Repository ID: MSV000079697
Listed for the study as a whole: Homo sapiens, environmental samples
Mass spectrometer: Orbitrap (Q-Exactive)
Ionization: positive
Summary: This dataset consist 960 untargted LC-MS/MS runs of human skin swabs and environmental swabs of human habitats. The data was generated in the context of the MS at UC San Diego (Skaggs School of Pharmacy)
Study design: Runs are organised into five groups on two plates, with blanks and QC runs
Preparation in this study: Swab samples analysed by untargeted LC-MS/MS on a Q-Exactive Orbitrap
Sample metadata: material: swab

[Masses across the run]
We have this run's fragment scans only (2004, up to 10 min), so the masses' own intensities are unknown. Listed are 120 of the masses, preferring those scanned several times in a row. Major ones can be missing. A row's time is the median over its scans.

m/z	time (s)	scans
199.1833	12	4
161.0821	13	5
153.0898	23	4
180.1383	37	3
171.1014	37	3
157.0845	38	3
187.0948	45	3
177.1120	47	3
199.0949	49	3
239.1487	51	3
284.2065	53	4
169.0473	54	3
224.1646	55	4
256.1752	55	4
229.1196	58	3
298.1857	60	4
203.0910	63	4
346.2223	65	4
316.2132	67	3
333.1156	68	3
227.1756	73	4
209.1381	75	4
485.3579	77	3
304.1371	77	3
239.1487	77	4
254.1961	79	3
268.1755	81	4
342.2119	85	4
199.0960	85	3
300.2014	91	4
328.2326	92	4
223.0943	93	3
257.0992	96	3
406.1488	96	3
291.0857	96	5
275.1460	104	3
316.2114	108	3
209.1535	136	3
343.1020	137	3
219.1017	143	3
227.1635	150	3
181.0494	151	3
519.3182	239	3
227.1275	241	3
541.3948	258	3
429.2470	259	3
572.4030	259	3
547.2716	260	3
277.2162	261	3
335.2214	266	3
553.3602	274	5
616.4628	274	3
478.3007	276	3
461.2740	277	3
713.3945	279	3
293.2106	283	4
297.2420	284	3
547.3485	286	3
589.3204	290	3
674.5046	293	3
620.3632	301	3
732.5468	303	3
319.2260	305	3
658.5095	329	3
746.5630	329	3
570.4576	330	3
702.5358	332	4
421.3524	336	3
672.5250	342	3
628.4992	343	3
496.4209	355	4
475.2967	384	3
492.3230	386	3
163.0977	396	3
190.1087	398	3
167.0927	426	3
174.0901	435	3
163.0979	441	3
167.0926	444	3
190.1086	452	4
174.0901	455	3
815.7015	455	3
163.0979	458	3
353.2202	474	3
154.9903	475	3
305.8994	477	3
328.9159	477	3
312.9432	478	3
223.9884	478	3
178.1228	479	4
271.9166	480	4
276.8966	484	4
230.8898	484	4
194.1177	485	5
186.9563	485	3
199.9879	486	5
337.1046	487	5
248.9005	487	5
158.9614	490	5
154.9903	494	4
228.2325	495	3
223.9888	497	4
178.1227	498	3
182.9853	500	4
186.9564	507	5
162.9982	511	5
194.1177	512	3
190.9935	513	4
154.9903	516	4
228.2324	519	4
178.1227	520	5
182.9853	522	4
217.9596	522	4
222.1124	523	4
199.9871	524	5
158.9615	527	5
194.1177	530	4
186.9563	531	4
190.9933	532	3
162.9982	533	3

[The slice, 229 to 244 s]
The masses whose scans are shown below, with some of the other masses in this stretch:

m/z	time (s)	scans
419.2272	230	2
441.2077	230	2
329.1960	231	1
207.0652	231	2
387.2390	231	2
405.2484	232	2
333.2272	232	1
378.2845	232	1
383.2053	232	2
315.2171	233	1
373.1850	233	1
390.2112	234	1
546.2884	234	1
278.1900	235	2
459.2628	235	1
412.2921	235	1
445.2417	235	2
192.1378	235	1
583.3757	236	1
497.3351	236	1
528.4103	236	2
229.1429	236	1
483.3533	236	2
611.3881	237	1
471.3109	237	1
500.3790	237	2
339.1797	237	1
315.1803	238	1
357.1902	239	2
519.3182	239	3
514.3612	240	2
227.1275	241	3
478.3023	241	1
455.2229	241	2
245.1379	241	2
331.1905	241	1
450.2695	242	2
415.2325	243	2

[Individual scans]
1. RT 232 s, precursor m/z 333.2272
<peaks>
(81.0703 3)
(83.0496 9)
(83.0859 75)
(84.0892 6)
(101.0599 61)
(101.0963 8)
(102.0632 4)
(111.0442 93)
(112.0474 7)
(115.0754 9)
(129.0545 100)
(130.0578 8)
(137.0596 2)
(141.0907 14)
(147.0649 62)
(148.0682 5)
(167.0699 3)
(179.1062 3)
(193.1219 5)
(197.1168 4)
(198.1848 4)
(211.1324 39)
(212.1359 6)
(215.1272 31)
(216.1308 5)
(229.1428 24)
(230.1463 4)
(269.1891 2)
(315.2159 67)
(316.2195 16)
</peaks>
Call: Ion C17H33O6+, likely [M+H]+ of C17H32O6; structure open. Likely class: Fatty Acyls.
Peak formulas, by exact mass: 83.0496 C5H7O+; 83.0859 C6H11+; 101.0599 C5H9O2+; 101.0963 C6H13O+; 111.0442 C6H7O2+; 115.0754 C6H11O2+; 129.0545 C6H9O3+; 141.0907 C8H13O2+; 147.0649 C6H11O4+; 215.1272 C11H19O4+; 229.1428 C12H21O4+; 315.2159 C17H31O5+ (H2O lost)

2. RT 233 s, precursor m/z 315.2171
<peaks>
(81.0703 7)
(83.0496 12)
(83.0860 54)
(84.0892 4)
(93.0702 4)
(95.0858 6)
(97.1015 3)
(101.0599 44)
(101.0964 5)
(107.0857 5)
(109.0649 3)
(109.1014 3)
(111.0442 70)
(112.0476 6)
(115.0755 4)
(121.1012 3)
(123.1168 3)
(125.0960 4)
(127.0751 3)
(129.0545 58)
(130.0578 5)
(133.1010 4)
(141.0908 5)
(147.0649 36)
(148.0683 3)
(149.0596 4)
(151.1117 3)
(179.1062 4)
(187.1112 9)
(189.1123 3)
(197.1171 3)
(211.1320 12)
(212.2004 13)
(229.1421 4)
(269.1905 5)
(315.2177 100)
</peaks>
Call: Appears at about the same time as scan 1, and the two masses fit one molecule, C17H32O6, as [M+H]+ there and [M+H-H2O]+ here. That would make the ion C17H31O5+.
Peak formulas, by exact mass: 81.0703 C6H9+; 83.0496 C5H7O+; 83.0860 C6H11+; 93.0702 C7H9+; 95.0858 C7H11+; 97.1015 C7H13+; 101.0599 C5H9O2+; 101.0964 C6H13O+; 107.0857 C8H11+; 109.0649 C7H9O+; 109.1014 C8H13+; 111.0442 C6H7O2+; 115.0755 C6H11O2+; 121.1012 C9H13+; 123.1168 C9H15+; 125.0960 C8H13O+; 127.0751 C7H11O2+; 129.0545 C6H9O3+; 141.0908 C8H13O2+; 147.0649 C6H11O4+; 149.0596 C9H9O2+; 151.1117 C10H15O+; 189.1123 C9H17O4+; 197.1171 C11H17O3+; 315.2177 C17H31O5+ (precursor)

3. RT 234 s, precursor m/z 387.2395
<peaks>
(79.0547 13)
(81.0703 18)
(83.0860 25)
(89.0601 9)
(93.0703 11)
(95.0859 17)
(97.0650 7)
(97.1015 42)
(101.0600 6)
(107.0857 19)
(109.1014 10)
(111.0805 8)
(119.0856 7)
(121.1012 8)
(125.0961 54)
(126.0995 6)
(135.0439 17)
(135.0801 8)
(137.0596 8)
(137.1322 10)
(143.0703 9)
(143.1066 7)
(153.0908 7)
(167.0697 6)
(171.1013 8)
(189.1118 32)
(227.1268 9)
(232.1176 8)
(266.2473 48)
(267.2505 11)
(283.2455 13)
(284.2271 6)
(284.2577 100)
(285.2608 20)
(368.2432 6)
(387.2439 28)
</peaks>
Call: Best ion formula, uncertain: C20H35O7+. This scan alone may not settle the call.
Peak formulas, by exact mass: 79.0547 C6H7+; 81.0703 C6H9+; 83.0860 C6H11+; 89.0601 C4H9O2+; 93.0703 C7H9+; 95.0859 C7H11+; 97.0650 C6H9O+; 97.1015 C7H13+; 101.0600 C5H9O2+; 107.0857 C8H11+; 109.1014 C8H13+; 111.0805 C7H11O+; 119.0856 C9H11+; 121.1012 C9H13+; 125.0961 C8H13O+; 135.0439 C8H7O2+; 135.0801 C9H11O+; 137.0596 C8H9O2+; 137.1322 C10H17+; 143.0703 C7H11O3+; 143.1066 C8H15O2+; 153.0908 C9H13O2+; 167.0697 C9H11O3+; 171.1013 C9H15O3+; 189.1118 C9H17O4+

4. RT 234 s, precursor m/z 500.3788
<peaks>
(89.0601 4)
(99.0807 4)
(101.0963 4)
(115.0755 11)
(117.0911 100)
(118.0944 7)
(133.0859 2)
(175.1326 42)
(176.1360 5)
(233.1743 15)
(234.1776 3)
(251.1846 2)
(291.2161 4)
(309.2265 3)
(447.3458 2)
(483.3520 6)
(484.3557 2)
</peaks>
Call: Likely PPG (8), CC(O)COC(C)COC(C)COC(C)COC(C)COC(C)COC(C)COC(C)CO (C24H50O9, [M+NH4]+). Likely class: Organooxygen compounds.
Structure candidates for C24H50O9 [M+NH4]+, most likely first: PPG (8), CC(O)COC(C)COC(C)COC(C)COC(C)COC(C)COC(C)COC(C)CO (77%); OCCCOCCCOCCCOCCCOCCCOCCCOCCCOCCCO (5%); CC(O)COC(C)COC(C)COC(C)COCC(C)OCC(C)OCC(C)OCC(C)O (4%); other (14%)
Peak formulas, by exact mass: 99.0807 C6H11O+; 101.0963 C6H13O+; 115.0755 C6H11O2+; 117.0911 C6H13O2+; 175.1326 C9H19O3+; 233.1743 C12H25O4+; 483.3520 C24H51O9+ (NH3 lost)

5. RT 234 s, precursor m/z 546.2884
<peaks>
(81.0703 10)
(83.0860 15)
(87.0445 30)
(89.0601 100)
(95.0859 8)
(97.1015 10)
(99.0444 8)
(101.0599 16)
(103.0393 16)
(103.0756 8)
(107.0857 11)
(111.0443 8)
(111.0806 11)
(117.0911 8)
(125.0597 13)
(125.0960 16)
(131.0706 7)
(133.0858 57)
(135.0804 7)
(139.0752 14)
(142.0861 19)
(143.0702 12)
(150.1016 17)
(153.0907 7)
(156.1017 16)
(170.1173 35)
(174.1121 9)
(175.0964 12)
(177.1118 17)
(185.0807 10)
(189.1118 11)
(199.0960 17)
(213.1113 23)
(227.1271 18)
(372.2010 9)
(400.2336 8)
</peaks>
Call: Ion C26H44NO11+, likely [M+H]+ of C26H43NO11; structure open. This scan alone may not settle the call.
Peak formulas, by exact mass: 81.0703 C6H9+; 83.0860 C6H11+; 87.0445 C4H7O2+; 89.0601 C4H9O2+; 95.0859 C7H11+; 97.1015 C7H13+; 99.0444 C5H7O2+; 101.0599 C5H9O2+; 103.0393 C4H7O3+; 103.0756 C5H11O2+; 107.0857 C8H11+; 111.0443 C6H7O2+; 111.0806 C7H11O+; 117.0911 C6H13O2+; 125.0597 C7H9O2+; 125.0960 C8H13O+; 131.0706 C6H11O3+; 135.0804 C9H11O+; 139.0752 C8H11O2+; 142.0861 C7H12NO2+; 143.0702 C7H11O3+; 153.0907 C9H13O2+; 156.1017 C8H14NO2+; 170.1173 C9H16NO2+; 174.1121 C8H16NO3+; 175.0964 C8H15O4+; 185.0807 C9H13O4+; 189.1118 C9H17O4+; 199.0960 C10H15O4+; 213.1113 C11H17O4+; 227.1271 C12H19O4+; 372.2010 C18H30NO7+; 400.2336 C20H34NO7+

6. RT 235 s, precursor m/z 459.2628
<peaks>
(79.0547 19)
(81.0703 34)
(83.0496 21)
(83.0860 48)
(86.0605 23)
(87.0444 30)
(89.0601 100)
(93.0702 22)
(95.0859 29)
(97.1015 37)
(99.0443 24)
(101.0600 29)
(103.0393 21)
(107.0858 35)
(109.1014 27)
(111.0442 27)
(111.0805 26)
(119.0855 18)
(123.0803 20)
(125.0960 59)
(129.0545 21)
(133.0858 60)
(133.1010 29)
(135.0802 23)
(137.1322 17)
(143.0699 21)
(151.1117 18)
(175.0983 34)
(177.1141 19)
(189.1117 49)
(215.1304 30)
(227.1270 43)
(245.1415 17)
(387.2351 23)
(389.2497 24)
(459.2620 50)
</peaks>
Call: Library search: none. Ranked ion formulas (unconfirmed): C21H39N4O5S+, score 0.15. Low-mass fragments fit 137.1322 C10H17+, 119.0855 C9H11+, 111.0442 C6H7O2+, 109.1014 C8H13+, 107.0858 C8H11+, 103.0393 C4H7O3+, 101.0600 C5H9O2+, 99.0443 C5H7O2+, 97.1015 C7H13+, 95.0859 C7H11+, 93.0702 C7H9+, 89.0601 C4H9O2+, 87.0444 C4H7O2+, 86.0605 C4H8NO+, 83.0860 C6H11+, 83.0496 C5H7O+, 81.0703 C6H9+, 79.0547 C6H7+. Possible markers: 89.0601 (polyethylene glycol unit).

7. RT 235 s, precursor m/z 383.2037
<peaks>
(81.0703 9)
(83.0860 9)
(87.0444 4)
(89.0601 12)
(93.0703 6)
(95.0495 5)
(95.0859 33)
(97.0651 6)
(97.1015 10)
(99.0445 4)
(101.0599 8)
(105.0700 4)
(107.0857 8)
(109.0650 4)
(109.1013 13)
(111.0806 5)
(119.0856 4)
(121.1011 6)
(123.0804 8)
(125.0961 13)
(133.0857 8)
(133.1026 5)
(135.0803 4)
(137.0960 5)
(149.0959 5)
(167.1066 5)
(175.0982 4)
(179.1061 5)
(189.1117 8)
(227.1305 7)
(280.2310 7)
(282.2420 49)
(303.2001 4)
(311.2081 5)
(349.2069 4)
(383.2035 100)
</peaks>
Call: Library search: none. No confident formula. Low-mass fragments fit 121.1011 C9H13+, 119.0856 C9H11+, 111.0806 C7H11O+, 109.1013 C8H13+, 109.0650 C7H9O+, 107.0857 C8H11+, 105.0700 C8H9+, 101.0599 C5H9O2+, 99.0445 C5H7O2+, 97.1015 C7H13+, 97.0651 C6H9O+, 95.0859 C7H11+, 95.0495 C6H7O+, 93.0703 C7H9+, 89.0601 C4H9O2+, 87.0444 C4H7O2+, 83.0860 C6H11+, 81.0703 C6H9+. Possible markers: 89.0601 (polyethylene glycol unit).

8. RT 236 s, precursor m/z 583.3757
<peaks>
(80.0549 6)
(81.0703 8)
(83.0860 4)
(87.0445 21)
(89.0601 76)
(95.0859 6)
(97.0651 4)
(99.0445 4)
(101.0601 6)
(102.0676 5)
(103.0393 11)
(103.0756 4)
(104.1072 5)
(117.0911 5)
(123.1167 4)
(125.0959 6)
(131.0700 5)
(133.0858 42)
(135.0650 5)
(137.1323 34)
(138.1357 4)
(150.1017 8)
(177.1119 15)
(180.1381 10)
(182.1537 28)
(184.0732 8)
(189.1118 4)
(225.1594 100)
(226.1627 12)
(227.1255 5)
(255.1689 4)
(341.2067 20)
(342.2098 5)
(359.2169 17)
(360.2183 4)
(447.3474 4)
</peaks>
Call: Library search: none. No confident formula. Low-mass fragments fit 137.1323 C10H17+, 103.0393 C4H7O3+, 101.0601 C5H9O2+, 95.0859 C7H11+, 89.0601 C4H9O2+, 87.0445 C4H7O2+, 81.0703 C6H9+. Possible markers: 89.0601 (polyethylene glycol unit).

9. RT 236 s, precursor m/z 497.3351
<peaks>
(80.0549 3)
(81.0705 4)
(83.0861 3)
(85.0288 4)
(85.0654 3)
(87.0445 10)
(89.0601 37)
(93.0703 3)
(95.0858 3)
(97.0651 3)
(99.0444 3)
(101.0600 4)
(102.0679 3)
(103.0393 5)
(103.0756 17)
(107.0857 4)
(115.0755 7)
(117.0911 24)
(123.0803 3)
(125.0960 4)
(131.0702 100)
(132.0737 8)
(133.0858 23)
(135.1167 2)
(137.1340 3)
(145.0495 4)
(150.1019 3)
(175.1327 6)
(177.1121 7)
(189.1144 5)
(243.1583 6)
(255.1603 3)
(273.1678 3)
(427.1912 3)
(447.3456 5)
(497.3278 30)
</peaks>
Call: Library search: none. Ranked ion formulas (unconfirmed): C23H50N2O7P+, score 0.26. Low-mass fragments fit 115.0755 C6H11O2+, 103.0756 C5H11O2+, 103.0393 C4H7O3+, 89.0601 C4H9O2+, 87.0445 C4H7O2+. Possible markers: 89.0601 (polyethylene glycol unit).

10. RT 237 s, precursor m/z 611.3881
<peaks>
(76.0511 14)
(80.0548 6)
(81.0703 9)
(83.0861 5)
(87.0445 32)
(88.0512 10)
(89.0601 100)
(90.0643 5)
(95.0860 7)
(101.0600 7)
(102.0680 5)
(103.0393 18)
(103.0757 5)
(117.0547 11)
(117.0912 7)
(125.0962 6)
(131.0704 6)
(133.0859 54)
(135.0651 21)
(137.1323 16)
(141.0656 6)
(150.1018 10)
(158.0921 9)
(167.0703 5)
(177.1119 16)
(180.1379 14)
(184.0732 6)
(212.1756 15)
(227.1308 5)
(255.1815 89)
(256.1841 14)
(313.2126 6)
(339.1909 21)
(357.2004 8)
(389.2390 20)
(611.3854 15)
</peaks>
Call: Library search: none. No confident formula. Low-mass fragments fit 158.0921 C6H12N3O2+, 141.0656 C6H9N2O2+, 137.1323 C10H17+, 117.0912 C6H13O2+, 117.0547 C5H9O3+, 103.0757 C5H11O2+, 103.0393 C4H7O3+, 101.0600 C5H9O2+, 95.0860 C7H11+, 89.0601 C4H9O2+, 87.0445 C4H7O2+, 83.0861 C6H11+, 81.0703 C6H9+. Possible markers: 89.0601 (polyethylene glycol unit).

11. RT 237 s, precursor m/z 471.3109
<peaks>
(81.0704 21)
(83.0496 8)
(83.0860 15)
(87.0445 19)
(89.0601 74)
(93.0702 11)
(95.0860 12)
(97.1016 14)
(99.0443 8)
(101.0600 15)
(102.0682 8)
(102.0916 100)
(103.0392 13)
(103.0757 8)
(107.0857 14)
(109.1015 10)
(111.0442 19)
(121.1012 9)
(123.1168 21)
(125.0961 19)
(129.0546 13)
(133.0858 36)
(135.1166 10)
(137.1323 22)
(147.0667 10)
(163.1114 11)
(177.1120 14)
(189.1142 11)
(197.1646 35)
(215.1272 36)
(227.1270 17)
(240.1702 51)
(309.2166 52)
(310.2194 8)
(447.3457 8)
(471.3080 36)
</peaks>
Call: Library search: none. No confident formula. Low-mass fragments fit 137.1323 C10H17+, 135.1166 C10H15+, 123.1168 C9H15+, 121.1012 C9H13+, 109.1015 C8H13+, 107.0857 C8H11+, 103.0757 C5H11O2+, 103.0392 C4H7O3+, 102.0916 C5H12NO+, 101.0600 C5H9O2+, 99.0443 C5H7O2+, 97.1016 C7H13+, 95.0860 C7H11+, 93.0702 C7H9+, 89.0601 C4H9O2+, 87.0445 C4H7O2+, 83.0860 C6H11+, 83.0496 C5H7O+, 81.0704 C6H9+. Possible markers: 89.0601 (polyethylene glycol unit).

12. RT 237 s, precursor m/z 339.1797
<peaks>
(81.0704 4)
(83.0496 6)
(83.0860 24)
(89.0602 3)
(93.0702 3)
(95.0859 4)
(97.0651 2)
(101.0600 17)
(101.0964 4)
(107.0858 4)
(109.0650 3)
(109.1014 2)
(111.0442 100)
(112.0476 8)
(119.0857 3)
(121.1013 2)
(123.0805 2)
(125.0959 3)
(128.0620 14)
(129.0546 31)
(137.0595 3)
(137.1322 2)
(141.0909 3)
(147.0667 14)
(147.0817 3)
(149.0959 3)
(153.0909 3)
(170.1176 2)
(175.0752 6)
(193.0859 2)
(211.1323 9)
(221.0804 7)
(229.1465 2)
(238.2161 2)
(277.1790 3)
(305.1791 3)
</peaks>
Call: Best ion formula, uncertain: C18H27O6+.
Peak formulas, by exact mass: 81.0704 C6H9+; 83.0496 C5H7O+; 83.0860 C6H11+; 95.0859 C7H11+; 101.0600 C5H9O2+; 111.0442 C6H7O2+; 128.0620 C10H8+•; 129.0546 C6H9O3+; 175.0752 C11H11O2+; 211.1323 C12H19O3+; 221.0804 C12H13O4+

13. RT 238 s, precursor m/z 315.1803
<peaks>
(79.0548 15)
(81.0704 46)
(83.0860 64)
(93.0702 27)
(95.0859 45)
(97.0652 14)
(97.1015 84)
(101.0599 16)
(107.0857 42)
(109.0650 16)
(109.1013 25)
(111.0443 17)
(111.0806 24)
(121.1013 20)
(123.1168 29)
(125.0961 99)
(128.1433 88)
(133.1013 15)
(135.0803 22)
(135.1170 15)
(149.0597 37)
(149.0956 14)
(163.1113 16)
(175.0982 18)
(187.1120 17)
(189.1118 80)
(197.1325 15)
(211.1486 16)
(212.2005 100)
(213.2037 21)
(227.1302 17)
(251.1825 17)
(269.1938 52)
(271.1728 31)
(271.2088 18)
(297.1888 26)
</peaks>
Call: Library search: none. No confident formula. Losses from the precursor: C6H12O6 to 135.1170. Low-mass fragments fit 135.1170 C10H15+, 128.1433 C8H18N+, 123.1168 C9H15+, 121.1013 C9H13+, 111.0806 C7H11O+, 111.0443 C6H7O2+, 109.1013 C8H13+, 109.0650 C7H9O+, 107.0857 C8H11+, 101.0599 C5H9O2+, 97.1015 C7H13+, 97.0652 C6H9O+, 95.0859 C7H11+, 93.0702 C7H9+, 83.0860 C6H11+, 81.0704 C6H9+, 79.0548 C6H7+.

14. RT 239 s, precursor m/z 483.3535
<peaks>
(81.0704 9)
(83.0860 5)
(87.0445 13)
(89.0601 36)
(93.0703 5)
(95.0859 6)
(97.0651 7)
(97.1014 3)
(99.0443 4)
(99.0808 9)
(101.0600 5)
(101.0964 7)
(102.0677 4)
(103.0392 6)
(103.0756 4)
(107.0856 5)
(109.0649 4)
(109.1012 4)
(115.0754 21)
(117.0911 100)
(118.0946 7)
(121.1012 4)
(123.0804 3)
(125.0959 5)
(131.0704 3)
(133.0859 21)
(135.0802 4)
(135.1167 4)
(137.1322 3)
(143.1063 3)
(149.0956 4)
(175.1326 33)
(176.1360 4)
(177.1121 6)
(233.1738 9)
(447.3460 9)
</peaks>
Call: Comes out with scan 4, and together they fit one molecule, C24H50O9, as [M+NH4]+ there and [M+H]+ here. [M+H]+ of C24H50O9; best candidate, uncertain: PPG (8), CC(O)COC(C)COC(C)COC(C)COC(C)COC(C)COC(C)COC(C)CO. Likely class: Organooxygen compounds.
Structure candidates for C24H50O9 [M+H]+, most likely first: PPG (8), CC(O)COC(C)COC(C)COC(C)COC(C)COC(C)COC(C)COC(C)CO (60%); OCCCOCCCOCCCOCCCOCCCOCCCOCCCOCCCO (3%); CC(O)COC(C)COC(C)COC(C)COCC(C)OCC(C)OCC(C)OCC(C)O (3%); other (34%)
Peak formulas, by exact mass: 81.0704 C6H9+; 83.0860 C6H11+; 87.0445 C4H7O2+; 89.0601 C4H9O2+; 93.0703 C7H9+; 95.0859 C7H11+; 97.0651 C6H9O+; 99.0443 C5H7O2+; 99.0808 C6H11O+; 101.0600 C5H9O2+; 101.0964 C6H13O+; 103.0392 C4H7O3+; 103.0756 C5H11O2+; 107.0856 C8H11+; 115.0754 C6H11O2+; 117.0911 C6H13O2+; 125.0959 C8H13O+; 135.1167 C10H15+; 175.1326 C9H19O3+; 233.1738 C12H25O4+

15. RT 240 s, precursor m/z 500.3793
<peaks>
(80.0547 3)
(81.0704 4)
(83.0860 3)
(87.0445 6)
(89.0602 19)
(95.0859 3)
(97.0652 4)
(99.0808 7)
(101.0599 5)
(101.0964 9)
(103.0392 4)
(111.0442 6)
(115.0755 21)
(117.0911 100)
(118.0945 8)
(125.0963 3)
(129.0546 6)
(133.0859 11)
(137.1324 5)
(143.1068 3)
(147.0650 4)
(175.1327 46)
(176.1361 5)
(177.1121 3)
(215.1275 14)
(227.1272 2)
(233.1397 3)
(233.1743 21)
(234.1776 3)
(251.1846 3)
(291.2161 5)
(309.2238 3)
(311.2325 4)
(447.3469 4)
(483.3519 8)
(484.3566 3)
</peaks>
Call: Likely PPG (8), CC(O)COC(C)COC(C)COC(C)COC(C)COC(C)COC(C)COC(C)CO (C24H50O9, [M+NH4]+). Likely class: Organooxygen compounds.
Structure candidates for C24H50O9 [M+NH4]+, most likely first: PPG (8), CC(O)COC(C)COC(C)COC(C)COC(C)COC(C)COC(C)COC(C)CO (73%); OCCCOCCCOCCCOCCCOCCCOCCCOCCCOCCCO (5%); CC(O)COC(C)COC(C)COC(C)COCC(C)OCC(C)OCC(C)OCC(C)O (4%); other (18%)
Peak formulas, by exact mass: 87.0445 C4H7O2+; 89.0602 C4H9O2+; 99.0808 C6H11O+; 101.0599 C5H9O2+; 101.0964 C6H13O+; 111.0442 C6H7O2+; 115.0755 C6H11O2+; 117.0911 C6H13O2+; 129.0546 C6H9O3+; 137.1324 C10H17+; 175.1327 C9H19O3+; 215.1275 C11H19O4+; 233.1743 C12H25O4+; 483.3519 C24H51O9+ (NH3 lost)

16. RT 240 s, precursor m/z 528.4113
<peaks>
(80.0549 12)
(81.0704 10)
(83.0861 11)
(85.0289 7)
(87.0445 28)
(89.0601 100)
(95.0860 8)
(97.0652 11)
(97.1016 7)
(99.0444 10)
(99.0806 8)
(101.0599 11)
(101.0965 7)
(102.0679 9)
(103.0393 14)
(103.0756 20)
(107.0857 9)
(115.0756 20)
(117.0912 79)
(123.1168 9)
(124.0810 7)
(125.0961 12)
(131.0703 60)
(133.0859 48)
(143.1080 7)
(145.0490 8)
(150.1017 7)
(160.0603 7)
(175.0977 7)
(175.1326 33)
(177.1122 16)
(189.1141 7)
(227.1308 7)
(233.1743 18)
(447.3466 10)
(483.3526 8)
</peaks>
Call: Ion C26H58NO9+, likely [M+NH4]+ of C26H54O9; structure open. Likely class: Organooxygen compounds. This scan alone may not settle the call.
Structure candidates for C26H54O9 [M+NH4]+, most likely first: CCOCC(C)OCC(C)OCC(C)OCC(C)OCC(C)OCC(C)OCC(C)OCC(C)O (19%); CCOC(C)COC(C)COC(C)COC(C)COC(C)COC(C)COC(C)COC(C)CO (12%); other (69%)
Peak formulas, by exact mass: 81.0704 C6H9+; 83.0861 C6H11+; 85.0289 C4H5O2+; 87.0445 C4H7O2+; 89.0601 C4H9O2+; 95.0860 C7H11+; 97.0652 C6H9O+; 97.1016 C7H13+; 99.0444 C5H7O2+; 99.0806 C6H11O+; 101.0599 C5H9O2+; 101.0965 C6H13O+; 103.0393 C4H7O3+; 103.0756 C5H11O2+; 107.0857 C8H11+; 115.0756 C6H11O2+; 117.0912 C6H13O2+; 123.1168 C9H15+; 125.0961 C8H13O+; 131.0703 C6H11O3+; 145.0490 C6H9O4+; 160.0603 C6H10NO4+; 175.0977 C8H15O4+; 175.1326 C9H19O3+; 233.1743 C12H25O4+; 483.3526 C24H51O9+ (C2H7N lost)

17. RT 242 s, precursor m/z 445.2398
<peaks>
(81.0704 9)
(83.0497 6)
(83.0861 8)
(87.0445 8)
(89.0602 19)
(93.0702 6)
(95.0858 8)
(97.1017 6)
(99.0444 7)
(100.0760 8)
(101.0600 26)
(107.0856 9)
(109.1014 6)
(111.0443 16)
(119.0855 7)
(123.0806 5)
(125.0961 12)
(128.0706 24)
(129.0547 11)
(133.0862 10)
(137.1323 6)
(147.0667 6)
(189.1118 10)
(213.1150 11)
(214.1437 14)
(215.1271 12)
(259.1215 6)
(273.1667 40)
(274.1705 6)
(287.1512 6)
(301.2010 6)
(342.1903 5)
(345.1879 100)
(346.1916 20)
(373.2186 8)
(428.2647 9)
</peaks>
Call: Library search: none. No confident formula. Low-mass fragments fit 137.1323 C10H17+, 123.0806 C8H11O+, 119.0855 C9H11+, 111.0443 C6H7O2+, 109.1014 C8H13+, 107.0856 C8H11+, 101.0600 C5H9O2+, 100.0760 C5H10NO+, 99.0444 C5H7O2+, 97.1017 C7H13+, 95.0858 C7H11+, 93.0702 C7H9+, 89.0602 C4H9O2+, 87.0445 C4H7O2+, 83.0861 C6H11+, 83.0497 C5H7O+, 81.0704 C6H9+. Possible markers: 89.0602 (polyethylene glycol unit).

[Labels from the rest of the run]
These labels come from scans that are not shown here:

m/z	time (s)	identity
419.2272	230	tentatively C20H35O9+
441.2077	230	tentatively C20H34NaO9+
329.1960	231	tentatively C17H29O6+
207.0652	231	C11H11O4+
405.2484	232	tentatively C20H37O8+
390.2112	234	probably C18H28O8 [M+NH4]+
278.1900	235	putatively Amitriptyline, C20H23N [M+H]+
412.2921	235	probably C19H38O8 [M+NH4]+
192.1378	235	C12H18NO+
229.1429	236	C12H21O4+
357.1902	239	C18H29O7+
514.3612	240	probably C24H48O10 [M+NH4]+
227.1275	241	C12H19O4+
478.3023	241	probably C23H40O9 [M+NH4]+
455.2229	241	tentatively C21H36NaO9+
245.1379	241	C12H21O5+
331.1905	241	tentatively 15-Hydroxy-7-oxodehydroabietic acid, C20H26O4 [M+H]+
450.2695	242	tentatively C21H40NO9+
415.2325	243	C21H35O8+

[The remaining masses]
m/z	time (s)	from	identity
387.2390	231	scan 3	tentatively C20H35O7+
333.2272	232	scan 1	probably C17H32O6 [M+H]+
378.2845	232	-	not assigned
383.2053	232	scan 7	not assigned
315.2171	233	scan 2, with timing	probably [M+H-H2O]+ of the molecule that gives 333.2272 (C17H32O6)
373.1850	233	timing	probably [M+H]+ of the molecule that gives 390.2112 (C18H28O8)
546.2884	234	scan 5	probably C26H43NO11 [M+H]+
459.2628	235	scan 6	not assigned
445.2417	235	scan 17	not assigned
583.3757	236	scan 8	not assigned
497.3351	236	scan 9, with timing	probably [M+H]+ of the molecule that gives 514.3612 (C24H48O10)
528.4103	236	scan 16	probably C26H54O9 [M+NH4]+
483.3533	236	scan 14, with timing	probably [M+H]+ of the molecule that gives 500.3790 (likely PPG (8)), usually a lab contaminant
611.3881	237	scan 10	not assigned
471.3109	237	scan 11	not assigned
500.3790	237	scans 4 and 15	likely PPG (8), C24H50O9 [M+NH4]+, usually a lab contaminant
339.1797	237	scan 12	tentatively C18H27O6+
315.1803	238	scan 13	not assigned
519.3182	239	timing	probably [M+Na]+ of the molecule that gives 514.3612 (C24H48O10)

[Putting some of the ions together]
- At 232 s, 2 masses probably come from one molecule, C17H32O6: 333.2272 [M+H]+ and 315.2171 [M+H-H2O]+.
- At 234 s, 2 masses probably come from one molecule, C18H28O8: 390.2112 [M+NH4]+ and 373.1850 [M+H]+.
- At 237 s, 2 masses probably come from one molecule, likely PPG (8) (C24H50O9), usually a lab contaminant: 500.3790 [M+NH4]+ and 483.3533 [M+H]+.
- At 240 s, 3 masses probably come from one molecule, C24H48O10: 514.3612 [M+NH4]+, 497.3351 [M+H]+ and 519.3182 [M+Na]+.